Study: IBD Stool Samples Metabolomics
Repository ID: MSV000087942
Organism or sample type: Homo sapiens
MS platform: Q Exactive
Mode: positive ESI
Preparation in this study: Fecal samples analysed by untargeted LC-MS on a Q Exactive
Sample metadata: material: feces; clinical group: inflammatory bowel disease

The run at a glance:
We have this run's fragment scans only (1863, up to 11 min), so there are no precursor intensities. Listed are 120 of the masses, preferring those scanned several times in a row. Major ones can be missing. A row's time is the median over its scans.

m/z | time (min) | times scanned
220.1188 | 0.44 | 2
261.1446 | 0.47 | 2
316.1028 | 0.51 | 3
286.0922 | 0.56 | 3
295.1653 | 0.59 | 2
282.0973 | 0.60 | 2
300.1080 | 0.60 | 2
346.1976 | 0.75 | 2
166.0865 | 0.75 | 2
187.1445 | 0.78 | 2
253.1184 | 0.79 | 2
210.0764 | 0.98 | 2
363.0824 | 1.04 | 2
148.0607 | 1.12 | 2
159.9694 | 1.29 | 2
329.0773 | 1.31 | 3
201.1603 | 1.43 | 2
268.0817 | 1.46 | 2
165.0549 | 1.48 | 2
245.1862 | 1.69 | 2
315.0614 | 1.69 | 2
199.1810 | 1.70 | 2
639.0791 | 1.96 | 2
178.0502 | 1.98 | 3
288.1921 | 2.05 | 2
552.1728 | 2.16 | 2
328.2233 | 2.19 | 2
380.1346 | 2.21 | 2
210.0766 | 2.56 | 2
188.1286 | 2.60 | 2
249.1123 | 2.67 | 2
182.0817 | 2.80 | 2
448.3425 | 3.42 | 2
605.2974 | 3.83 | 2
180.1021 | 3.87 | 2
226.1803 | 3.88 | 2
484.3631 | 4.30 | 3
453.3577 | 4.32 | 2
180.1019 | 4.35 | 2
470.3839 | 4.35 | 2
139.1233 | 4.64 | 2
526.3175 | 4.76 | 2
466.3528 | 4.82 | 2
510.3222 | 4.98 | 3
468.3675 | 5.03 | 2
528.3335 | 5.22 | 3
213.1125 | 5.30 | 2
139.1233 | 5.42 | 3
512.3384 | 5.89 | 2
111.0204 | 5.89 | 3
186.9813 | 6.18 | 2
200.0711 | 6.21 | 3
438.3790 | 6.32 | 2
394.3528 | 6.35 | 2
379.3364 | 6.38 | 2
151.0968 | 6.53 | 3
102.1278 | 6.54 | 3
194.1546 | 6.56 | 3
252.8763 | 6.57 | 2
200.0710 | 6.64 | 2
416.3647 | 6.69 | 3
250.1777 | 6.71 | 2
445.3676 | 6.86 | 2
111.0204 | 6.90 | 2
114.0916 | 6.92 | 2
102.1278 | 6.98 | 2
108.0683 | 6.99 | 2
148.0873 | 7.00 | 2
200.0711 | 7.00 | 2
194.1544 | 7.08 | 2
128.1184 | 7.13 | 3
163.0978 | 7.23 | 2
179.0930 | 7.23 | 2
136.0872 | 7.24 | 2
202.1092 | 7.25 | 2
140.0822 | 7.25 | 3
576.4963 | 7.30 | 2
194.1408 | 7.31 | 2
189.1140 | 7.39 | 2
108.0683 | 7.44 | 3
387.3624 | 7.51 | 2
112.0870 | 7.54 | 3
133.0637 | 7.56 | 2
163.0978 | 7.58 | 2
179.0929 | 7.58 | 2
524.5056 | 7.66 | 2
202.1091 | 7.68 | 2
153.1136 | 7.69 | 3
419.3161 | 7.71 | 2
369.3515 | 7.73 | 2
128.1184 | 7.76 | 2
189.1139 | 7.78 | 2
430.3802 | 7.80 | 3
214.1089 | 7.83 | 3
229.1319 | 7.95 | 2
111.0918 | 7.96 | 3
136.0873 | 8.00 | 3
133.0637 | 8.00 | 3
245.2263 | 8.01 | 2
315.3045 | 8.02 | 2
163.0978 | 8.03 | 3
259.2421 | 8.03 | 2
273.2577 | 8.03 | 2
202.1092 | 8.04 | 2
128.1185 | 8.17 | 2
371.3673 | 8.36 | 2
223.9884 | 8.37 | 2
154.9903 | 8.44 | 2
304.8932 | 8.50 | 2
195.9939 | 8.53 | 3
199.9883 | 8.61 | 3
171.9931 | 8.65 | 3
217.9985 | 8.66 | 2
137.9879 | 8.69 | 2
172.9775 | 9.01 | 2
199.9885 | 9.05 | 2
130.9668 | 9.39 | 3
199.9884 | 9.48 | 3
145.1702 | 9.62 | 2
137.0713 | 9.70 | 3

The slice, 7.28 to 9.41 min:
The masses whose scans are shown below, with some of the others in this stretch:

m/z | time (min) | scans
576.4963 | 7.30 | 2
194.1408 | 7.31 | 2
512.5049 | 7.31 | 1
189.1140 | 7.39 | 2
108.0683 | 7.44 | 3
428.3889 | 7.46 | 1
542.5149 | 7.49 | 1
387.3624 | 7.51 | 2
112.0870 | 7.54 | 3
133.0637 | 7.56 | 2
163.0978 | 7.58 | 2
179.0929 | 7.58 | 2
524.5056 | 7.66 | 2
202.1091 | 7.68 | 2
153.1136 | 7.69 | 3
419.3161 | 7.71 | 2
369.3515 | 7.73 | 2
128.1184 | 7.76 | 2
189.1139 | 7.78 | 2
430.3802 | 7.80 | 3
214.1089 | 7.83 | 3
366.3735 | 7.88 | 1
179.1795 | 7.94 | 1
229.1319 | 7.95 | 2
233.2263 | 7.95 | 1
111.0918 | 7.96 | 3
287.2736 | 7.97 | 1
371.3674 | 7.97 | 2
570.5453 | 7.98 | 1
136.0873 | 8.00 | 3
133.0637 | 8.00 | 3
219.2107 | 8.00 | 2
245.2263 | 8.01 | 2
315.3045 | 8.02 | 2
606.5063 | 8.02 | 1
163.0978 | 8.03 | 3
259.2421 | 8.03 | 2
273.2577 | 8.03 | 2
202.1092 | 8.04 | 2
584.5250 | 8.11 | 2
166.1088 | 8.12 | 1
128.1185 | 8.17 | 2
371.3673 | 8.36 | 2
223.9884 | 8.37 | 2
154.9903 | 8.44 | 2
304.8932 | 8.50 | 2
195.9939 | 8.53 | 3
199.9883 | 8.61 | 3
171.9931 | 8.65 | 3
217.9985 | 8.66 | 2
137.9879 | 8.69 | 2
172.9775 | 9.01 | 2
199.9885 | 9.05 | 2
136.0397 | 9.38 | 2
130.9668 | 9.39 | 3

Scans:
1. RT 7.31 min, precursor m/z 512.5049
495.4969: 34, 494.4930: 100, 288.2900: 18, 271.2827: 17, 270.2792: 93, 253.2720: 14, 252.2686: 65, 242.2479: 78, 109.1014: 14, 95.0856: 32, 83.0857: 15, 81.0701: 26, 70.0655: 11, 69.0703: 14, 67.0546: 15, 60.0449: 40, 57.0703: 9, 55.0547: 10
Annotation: Ion C32H66NO3+, likely [M+H]+ of C32H65NO3; structure open. Likely class: Sphingolipids.
Fragment ions: m/z 494.4930 C32H64NO2+ loss of H2O; m/z 288.2900 C17H38NO2+; m/z 270.2792 C17H36NO+; m/z 252.2686 C17H34N+; m/z 242.2479 C15H32NO+; m/z 109.1014 C8H13+; m/z 95.0856 C7H11+; m/z 83.0857 C6H11+; m/z 81.0701 C6H9+; m/z 70.0655 C4H8N+; m/z 69.0703 C5H9+; m/z 67.0546 C5H7+; m/z 60.0449 C2H6NO+; m/z 57.0703 C4H9+; m/z 55.0547 C4H7+

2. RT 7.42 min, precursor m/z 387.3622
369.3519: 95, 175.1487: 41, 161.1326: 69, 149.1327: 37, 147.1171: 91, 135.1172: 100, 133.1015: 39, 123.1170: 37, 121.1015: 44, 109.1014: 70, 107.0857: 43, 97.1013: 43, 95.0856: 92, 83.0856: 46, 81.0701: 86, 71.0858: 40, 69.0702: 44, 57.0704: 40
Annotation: Composition C27H47O+; not identified further.
Fragment ions: m/z 369.3519 C27H45+ loss of H2O; m/z 175.1487 C13H19+; m/z 161.1326 C12H17+; m/z 149.1327 C11H17+; m/z 147.1171 C11H15+; m/z 135.1172 C10H15+; m/z 133.1015 C10H13+; m/z 123.1170 C9H15+; m/z 121.1015 C9H13+; m/z 109.1014 C8H13+; m/z 107.0857 C8H11+; m/z 97.1013 C7H13+; m/z 95.0856 C7H11+; m/z 83.0856 C6H11+; m/z 81.0701 C6H9+; m/z 71.0858 C5H11+; m/z 69.0702 C5H9+; m/z 57.0704 C4H9+

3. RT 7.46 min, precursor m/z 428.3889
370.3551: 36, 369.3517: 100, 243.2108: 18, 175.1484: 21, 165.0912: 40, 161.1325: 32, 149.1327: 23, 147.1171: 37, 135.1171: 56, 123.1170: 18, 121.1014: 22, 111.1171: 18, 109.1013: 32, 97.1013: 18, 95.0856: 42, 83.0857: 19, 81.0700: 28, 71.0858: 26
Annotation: Best ion formula, uncertain: C29H50NO+.
Fragment ions: m/z 369.3517 C27H45+ loss of C2H5NO; m/z 243.2108 C18H27+; m/z 175.1484 C13H19+; m/z 161.1325 C12H17+; m/z 149.1327 C11H17+; m/z 147.1171 C11H15+; m/z 135.1171 C10H15+; m/z 123.1170 C9H15+; m/z 121.1014 C9H13+; m/z 111.1171 C8H15+; m/z 109.1013 C8H13+; m/z 97.1013 C7H13+; m/z 95.0856 C7H11+; m/z 83.0857 C6H11+; m/z 81.0700 C6H9+; m/z 71.0858 C5H11+

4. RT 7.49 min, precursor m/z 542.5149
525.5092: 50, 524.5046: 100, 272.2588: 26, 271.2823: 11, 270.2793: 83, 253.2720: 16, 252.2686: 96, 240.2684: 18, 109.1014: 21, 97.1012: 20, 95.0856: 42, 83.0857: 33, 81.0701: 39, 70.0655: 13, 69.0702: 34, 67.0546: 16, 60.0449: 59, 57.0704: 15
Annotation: Ion C33H68NO4+, likely [M+H]+ of C33H67NO4; structure open. Likely class: Sphingolipids.
Fragment ions: m/z 524.5046 C33H66NO3+ loss of H2O; m/z 272.2588 C16H34NO2+; m/z 270.2793 C17H36NO+; m/z 252.2686 C17H34N+; m/z 240.2684 C16H34N+; m/z 109.1014 C8H13+; m/z 97.1012 C7H13+; m/z 95.0856 C7H11+; m/z 83.0857 C6H11+; m/z 81.0701 C6H9+; m/z 70.0655 C4H8N+; m/z 69.0702 C5H9+; m/z 67.0546 C5H7+; m/z 60.0449 C2H6NO+; m/z 57.0704 C4H9+

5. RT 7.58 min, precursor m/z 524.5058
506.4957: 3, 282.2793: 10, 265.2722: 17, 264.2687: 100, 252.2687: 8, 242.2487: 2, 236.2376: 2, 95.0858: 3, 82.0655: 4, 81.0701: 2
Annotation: The fragments point to ceramide: Cer 18:1;O2/15:0, C33H65NO3, [M+H]+.
Fragment ions: m/z 282.2793 C18H36NO+; m/z 264.2687 C18H34N+; m/z 252.2687 C17H34N+

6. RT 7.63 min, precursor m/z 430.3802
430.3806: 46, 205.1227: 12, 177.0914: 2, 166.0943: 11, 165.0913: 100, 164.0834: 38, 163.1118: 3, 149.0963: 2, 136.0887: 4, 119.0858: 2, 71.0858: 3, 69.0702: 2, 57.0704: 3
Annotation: [M]+ of C29H50O2. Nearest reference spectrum alpha-Tocopherol, Cc1c(C)c2c(c(C)c1O)CCC(C)(CCCC(C)CCCC(C)CCCC(C)C)O2; the fit is partial, so an isomer is as likely. The spectrum does not place double bonds or branches.
Fragment ions: m/z 430.3806 precursor; m/z 205.1227 C13H17O2+; m/z 165.0913 C10H13O2+; m/z 163.1118 C11H15O+

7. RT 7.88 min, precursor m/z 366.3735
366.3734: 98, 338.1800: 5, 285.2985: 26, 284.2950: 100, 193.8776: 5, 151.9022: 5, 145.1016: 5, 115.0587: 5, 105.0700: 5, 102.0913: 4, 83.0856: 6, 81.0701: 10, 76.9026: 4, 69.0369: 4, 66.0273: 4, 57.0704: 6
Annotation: Composition C24H48NO+; not identified further.
Fragment ions: m/z 366.3734 precursor; m/z 284.2950 C18H38NO+ loss of C6H10; m/z 105.0700 C8H9+; m/z 102.0913 C5H12NO+; m/z 83.0856 C6H11+; m/z 81.0701 C6H9+; m/z 57.0704 C4H9+
Candidates for C24H47NO [M+H]+, with the chance of each: N-cyclohexyloctadecanamide, CCCCCCCCCCCCCCCCCC(=O)NC1CCCCC1 (12%); other (88%)

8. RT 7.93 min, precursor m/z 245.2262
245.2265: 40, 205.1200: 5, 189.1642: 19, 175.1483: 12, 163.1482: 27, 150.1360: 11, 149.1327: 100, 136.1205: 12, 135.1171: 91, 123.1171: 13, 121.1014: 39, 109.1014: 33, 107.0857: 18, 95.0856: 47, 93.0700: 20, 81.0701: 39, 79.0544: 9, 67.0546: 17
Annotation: Composition C18H29+; not identified further.
Fragment ions: m/z 245.2265 precursor; m/z 189.1642 C14H21+ loss of C4H8; m/z 175.1483 C13H19+ loss of C5H10; m/z 163.1482 C12H19+ loss of C6H10; m/z 149.1327 C11H17+ loss of C7H12; m/z 135.1171 C10H15+; m/z 123.1171 C9H15+; m/z 121.1014 C9H13+; m/z 109.1014 C8H13+; m/z 107.0857 C8H11+; m/z 95.0856 C7H11+; m/z 93.0700 C7H9+; m/z 81.0701 C6H9+; m/z 79.0544 C6H7+; m/z 67.0546 C5H7+

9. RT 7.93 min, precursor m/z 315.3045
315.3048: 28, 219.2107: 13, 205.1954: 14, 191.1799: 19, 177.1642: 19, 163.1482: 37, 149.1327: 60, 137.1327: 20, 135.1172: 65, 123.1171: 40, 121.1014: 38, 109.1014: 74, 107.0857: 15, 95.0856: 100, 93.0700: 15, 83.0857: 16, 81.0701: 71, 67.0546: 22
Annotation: Composition C23H39+; not identified further.
Fragment ions: m/z 315.3048 precursor; m/z 219.2107 C16H27+ loss of C7H12; m/z 205.1954 C15H25+; m/z 191.1799 C14H23+; m/z 177.1642 C13H21+; m/z 163.1482 C12H19+; m/z 149.1327 C11H17+; m/z 137.1327 C10H17+; m/z 135.1172 C10H15+; m/z 123.1171 C9H15+; m/z 121.1014 C9H13+; m/z 109.1014 C8H13+; m/z 107.0857 C8H11+; m/z 95.0856 C7H11+; m/z 93.0700 C7H9+; m/z 83.0857 C6H11+; m/z 81.0701 C6H9+; m/z 67.0546 C5H7+

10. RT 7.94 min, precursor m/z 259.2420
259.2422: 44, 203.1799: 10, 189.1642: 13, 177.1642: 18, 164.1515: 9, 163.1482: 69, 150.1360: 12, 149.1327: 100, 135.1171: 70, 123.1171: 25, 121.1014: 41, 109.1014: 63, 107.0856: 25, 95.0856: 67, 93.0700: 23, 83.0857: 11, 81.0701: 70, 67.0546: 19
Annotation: Composition C19H31+; not identified further.
Fragment ions: m/z 259.2422 precursor; m/z 203.1799 C15H23+ loss of C4H8; m/z 189.1642 C14H21+ loss of C5H10; m/z 177.1642 C13H21+ loss of C6H10; m/z 163.1482 C12H19+ loss of C7H12; m/z 149.1327 C11H17+; m/z 135.1171 C10H15+; m/z 123.1171 C9H15+; m/z 121.1014 C9H13+; m/z 109.1014 C8H13+; m/z 107.0856 C8H11+; m/z 95.0856 C7H11+; m/z 93.0700 C7H9+; m/z 83.0857 C6H11+; m/z 81.0701 C6H9+; m/z 67.0546 C5H7+

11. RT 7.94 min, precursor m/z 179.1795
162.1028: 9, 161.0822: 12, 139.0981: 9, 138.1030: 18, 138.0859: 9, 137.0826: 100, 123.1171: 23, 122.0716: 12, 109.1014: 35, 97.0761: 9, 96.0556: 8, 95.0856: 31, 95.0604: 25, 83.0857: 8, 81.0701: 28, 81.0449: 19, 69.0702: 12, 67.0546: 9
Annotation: Composition C13H23+; not identified further. Some main peaks are unassigned, so the spectrum may be mixed.

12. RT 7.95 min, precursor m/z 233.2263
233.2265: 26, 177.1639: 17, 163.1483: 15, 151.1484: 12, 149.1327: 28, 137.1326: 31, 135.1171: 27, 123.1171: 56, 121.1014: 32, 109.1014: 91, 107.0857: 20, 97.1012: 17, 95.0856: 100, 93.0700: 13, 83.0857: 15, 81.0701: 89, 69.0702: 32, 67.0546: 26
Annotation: Composition C17H29+; not identified further.
Fragment ions: m/z 233.2265 precursor; m/z 177.1639 C13H21+ loss of C4H8; m/z 163.1483 C12H19+ loss of C5H10; m/z 151.1484 C11H19+ loss of C6H10; m/z 149.1327 C11H17+ loss of C6H12; m/z 137.1326 C10H17+ loss of C7H12; m/z 135.1171 C10H15+ loss of C7H14; m/z 123.1171 C9H15+; m/z 121.1014 C9H13+; m/z 109.1014 C8H13+; m/z 107.0857 C8H11+; m/z 97.1012 C7H13+; m/z 95.0856 C7H11+; m/z 93.0700 C7H9+; m/z 83.0857 C6H11+; m/z 81.0701 C6H9+; m/z 69.0702 C5H9+; m/z 67.0546 C5H7+

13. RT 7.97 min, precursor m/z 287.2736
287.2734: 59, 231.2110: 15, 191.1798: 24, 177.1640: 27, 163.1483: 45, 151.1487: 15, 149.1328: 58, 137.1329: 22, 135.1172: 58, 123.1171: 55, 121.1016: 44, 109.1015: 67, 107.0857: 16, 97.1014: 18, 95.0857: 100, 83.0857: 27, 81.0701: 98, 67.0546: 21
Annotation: Composition C21H35+; not identified further.
Fragment ions: m/z 287.2734 precursor; m/z 231.2110 C17H27+ loss of C4H8; m/z 191.1798 C14H23+ loss of C7H12; m/z 177.1640 C13H21+; m/z 163.1483 C12H19+; m/z 151.1487 C11H19+; m/z 149.1328 C11H17+; m/z 137.1329 C10H17+; m/z 135.1172 C10H15+; m/z 123.1171 C9H15+; m/z 121.1016 C9H13+; m/z 109.1015 C8H13+; m/z 107.0857 C8H11+; m/z 97.1014 C7H13+; m/z 95.0857 C7H11+; m/z 83.0857 C6H11+; m/z 81.0701 C6H9+; m/z 67.0546 C5H7+

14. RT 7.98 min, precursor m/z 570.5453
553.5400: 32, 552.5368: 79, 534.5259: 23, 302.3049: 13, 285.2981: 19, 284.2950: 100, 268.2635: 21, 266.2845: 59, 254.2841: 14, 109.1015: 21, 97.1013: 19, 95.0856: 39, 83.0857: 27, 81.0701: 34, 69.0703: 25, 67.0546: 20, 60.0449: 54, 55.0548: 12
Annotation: Ion C35H72NO4+, likely [M+H]+ of C35H71NO4; structure open. Likely class: Sphingolipids.
Fragment ions: m/z 552.5368 C35H70NO3+ loss of H2O; m/z 534.5259 C35H68NO2+ loss of 2 H2O; m/z 302.3049 C18H40NO2+; m/z 284.2950 C18H38NO+; m/z 268.2635 C17H34NO+; m/z 266.2845 C18H36N+; m/z 254.2841 C17H36N+; m/z 109.1015 C8H13+; m/z 97.1013 C7H13+; m/z 95.0856 C7H11+; m/z 83.0857 C6H11+; m/z 81.0701 C6H9+; m/z 69.0703 C5H9+; m/z 67.0546 C5H7+; m/z 60.0449 C2H6NO+; m/z 55.0548 C4H7+

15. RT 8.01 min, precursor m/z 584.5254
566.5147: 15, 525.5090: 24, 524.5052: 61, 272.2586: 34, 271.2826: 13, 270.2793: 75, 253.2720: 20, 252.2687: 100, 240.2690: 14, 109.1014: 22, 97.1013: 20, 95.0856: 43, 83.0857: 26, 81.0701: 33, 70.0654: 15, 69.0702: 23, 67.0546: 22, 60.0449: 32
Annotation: Ion C35H70NO5+, likely [M+H]+ of C35H69NO5; structure open.
Fragment ions: m/z 566.5147 C35H68NO4+ loss of H2O; m/z 524.5052 C33H66NO3+ loss of C2H4O2; m/z 272.2586 C16H34NO2+; m/z 270.2793 C17H36NO+; m/z 252.2687 C17H34N+; m/z 240.2690 C16H34N+; m/z 109.1014 C8H13+; m/z 97.1013 C7H13+; m/z 95.0856 C7H11+; m/z 83.0857 C6H11+; m/z 81.0701 C6H9+; m/z 70.0654 C4H8N+; m/z 69.0702 C5H9+; m/z 67.0546 C5H7+; m/z 60.0449 C2H6NO+

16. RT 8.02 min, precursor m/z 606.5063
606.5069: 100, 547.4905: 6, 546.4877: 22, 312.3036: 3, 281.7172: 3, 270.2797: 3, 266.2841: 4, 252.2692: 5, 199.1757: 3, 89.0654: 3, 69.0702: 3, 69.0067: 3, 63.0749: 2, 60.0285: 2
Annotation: Ion C35H69NNaO5+, likely [M+Na]+ of C35H69NO5; structure open. Another ion of the same compound would help confirm this.
Fragment ions: m/z 606.5069 precursor; m/z 546.4877 C33H65NNaO3+ loss of C2H4O2; m/z 270.2797 C17H36NO+; m/z 266.2841 C18H36N+; m/z 252.2692 C17H34N+; m/z 69.0702 C5H9+

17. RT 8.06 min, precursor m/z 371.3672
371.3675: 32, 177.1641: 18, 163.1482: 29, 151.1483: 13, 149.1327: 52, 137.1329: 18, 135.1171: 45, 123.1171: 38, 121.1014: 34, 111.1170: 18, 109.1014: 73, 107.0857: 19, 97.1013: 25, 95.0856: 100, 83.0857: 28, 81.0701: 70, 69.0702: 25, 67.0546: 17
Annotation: Composition C27H47+; not identified further.
Fragment ions: m/z 371.3675 precursor; m/z 177.1641 C13H21+; m/z 163.1482 C12H19+; m/z 151.1483 C11H19+; m/z 149.1327 C11H17+; m/z 137.1329 C10H17+; m/z 135.1171 C10H15+; m/z 123.1171 C9H15+; m/z 121.1014 C9H13+; m/z 111.1170 C8H15+; m/z 109.1014 C8H13+; m/z 107.0857 C8H11+; m/z 97.1013 C7H13+; m/z 95.0856 C7H11+; m/z 83.0857 C6H11+; m/z 81.0701 C6H9+; m/z 69.0702 C5H9+; m/z 67.0546 C5H7+

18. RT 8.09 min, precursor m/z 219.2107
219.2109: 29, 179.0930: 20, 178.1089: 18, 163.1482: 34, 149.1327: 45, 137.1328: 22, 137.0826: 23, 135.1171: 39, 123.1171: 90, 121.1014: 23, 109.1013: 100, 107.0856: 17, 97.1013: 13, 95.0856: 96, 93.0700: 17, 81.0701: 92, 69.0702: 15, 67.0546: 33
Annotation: Composition C16H27+; not identified further.
Fragment ions: m/z 219.2109 precursor; m/z 163.1482 C12H19+ loss of C4H8; m/z 149.1327 C11H17+ loss of C5H10; m/z 137.1328 C10H17+ loss of C6H10; m/z 135.1171 C10H15+ loss of C6H12; m/z 123.1171 C9H15+ loss of C7H12; m/z 121.1014 C9H13+ loss of C7H14; m/z 109.1013 C8H13+; m/z 107.0856 C8H11+; m/z 97.1013 C7H13+; m/z 95.0856 C7H11+; m/z 93.0700 C7H9+; m/z 81.0701 C6H9+; m/z 69.0702 C5H9+; m/z 67.0546 C5H7+

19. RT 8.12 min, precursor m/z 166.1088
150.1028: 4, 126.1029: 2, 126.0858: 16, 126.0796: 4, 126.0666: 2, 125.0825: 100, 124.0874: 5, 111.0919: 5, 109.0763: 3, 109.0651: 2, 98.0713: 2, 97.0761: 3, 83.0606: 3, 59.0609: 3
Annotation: Composition C7H12N5+; not identified further. A better scan would help confirm this.
Fragment ions: m/z 125.0825 C5H9N4+ loss of C2H3N; m/z 124.0874 C6H10N3+ loss of CH2N2; m/z 111.0919 C6H11N2+ loss of CHN3

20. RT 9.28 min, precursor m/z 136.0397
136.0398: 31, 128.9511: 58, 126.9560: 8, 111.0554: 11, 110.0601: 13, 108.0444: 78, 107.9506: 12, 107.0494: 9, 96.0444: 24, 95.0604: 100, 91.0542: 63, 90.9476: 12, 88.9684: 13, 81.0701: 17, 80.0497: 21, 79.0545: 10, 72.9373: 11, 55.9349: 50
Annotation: Best ion formula, uncertain: C7H6NO2+. Some main peaks are unassigned, so the spectrum may be mixed.

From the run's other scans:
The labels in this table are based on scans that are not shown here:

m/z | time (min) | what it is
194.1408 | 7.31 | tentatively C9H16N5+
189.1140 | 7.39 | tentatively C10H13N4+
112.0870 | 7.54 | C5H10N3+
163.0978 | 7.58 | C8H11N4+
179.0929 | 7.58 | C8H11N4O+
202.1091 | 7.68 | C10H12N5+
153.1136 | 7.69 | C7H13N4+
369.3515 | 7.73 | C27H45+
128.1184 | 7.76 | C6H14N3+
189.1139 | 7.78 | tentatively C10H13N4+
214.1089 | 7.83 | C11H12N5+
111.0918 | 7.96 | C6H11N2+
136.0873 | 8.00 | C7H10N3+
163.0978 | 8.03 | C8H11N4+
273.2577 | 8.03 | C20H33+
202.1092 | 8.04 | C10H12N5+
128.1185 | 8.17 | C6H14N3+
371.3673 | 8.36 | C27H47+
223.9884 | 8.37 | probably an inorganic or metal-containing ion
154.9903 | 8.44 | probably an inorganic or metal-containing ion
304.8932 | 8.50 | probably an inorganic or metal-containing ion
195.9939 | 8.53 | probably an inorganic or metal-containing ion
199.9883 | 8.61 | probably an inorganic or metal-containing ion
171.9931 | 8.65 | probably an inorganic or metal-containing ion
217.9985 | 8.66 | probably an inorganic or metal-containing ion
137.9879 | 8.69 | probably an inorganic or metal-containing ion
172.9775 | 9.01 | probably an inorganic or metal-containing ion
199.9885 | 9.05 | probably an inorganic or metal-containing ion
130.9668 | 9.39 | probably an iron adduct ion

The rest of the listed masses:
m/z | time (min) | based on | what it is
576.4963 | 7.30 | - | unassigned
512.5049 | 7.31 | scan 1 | probably C32H65NO3 [M+H]+
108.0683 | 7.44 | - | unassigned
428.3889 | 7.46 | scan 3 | tentatively C29H50NO+
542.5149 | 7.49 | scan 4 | probably C33H67NO4 [M+H]+
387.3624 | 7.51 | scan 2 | C27H47O+
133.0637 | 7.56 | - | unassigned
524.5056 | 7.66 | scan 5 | Cer 18:1;O2/15:0, C33H65NO3 [M+H]+
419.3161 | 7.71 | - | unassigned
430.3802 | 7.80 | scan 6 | tentatively alpha-Tocopherol or an isomer, C29H50O2 [M]+
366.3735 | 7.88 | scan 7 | C24H48NO+
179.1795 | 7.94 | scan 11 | probably C13H23+ (the spectrum may be mixed)
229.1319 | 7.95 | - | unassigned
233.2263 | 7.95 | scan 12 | C17H29+
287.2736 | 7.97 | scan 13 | C21H35+
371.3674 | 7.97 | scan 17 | C27H47+
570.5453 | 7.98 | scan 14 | probably C35H71NO4 [M+H]+
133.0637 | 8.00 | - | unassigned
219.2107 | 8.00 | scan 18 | C16H27+
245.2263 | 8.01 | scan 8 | C18H29+
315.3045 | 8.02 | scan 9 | C23H39+
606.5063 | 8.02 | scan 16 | probably C35H69NO5 [M+Na]+
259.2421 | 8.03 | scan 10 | C19H31+
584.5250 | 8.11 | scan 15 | probably C35H69NO5 [M+H]+
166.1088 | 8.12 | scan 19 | probably C7H12N5+
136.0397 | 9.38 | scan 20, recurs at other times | tentatively C7H6NO2+ (the spectrum may be mixed) (perhaps background, or a peak's tail)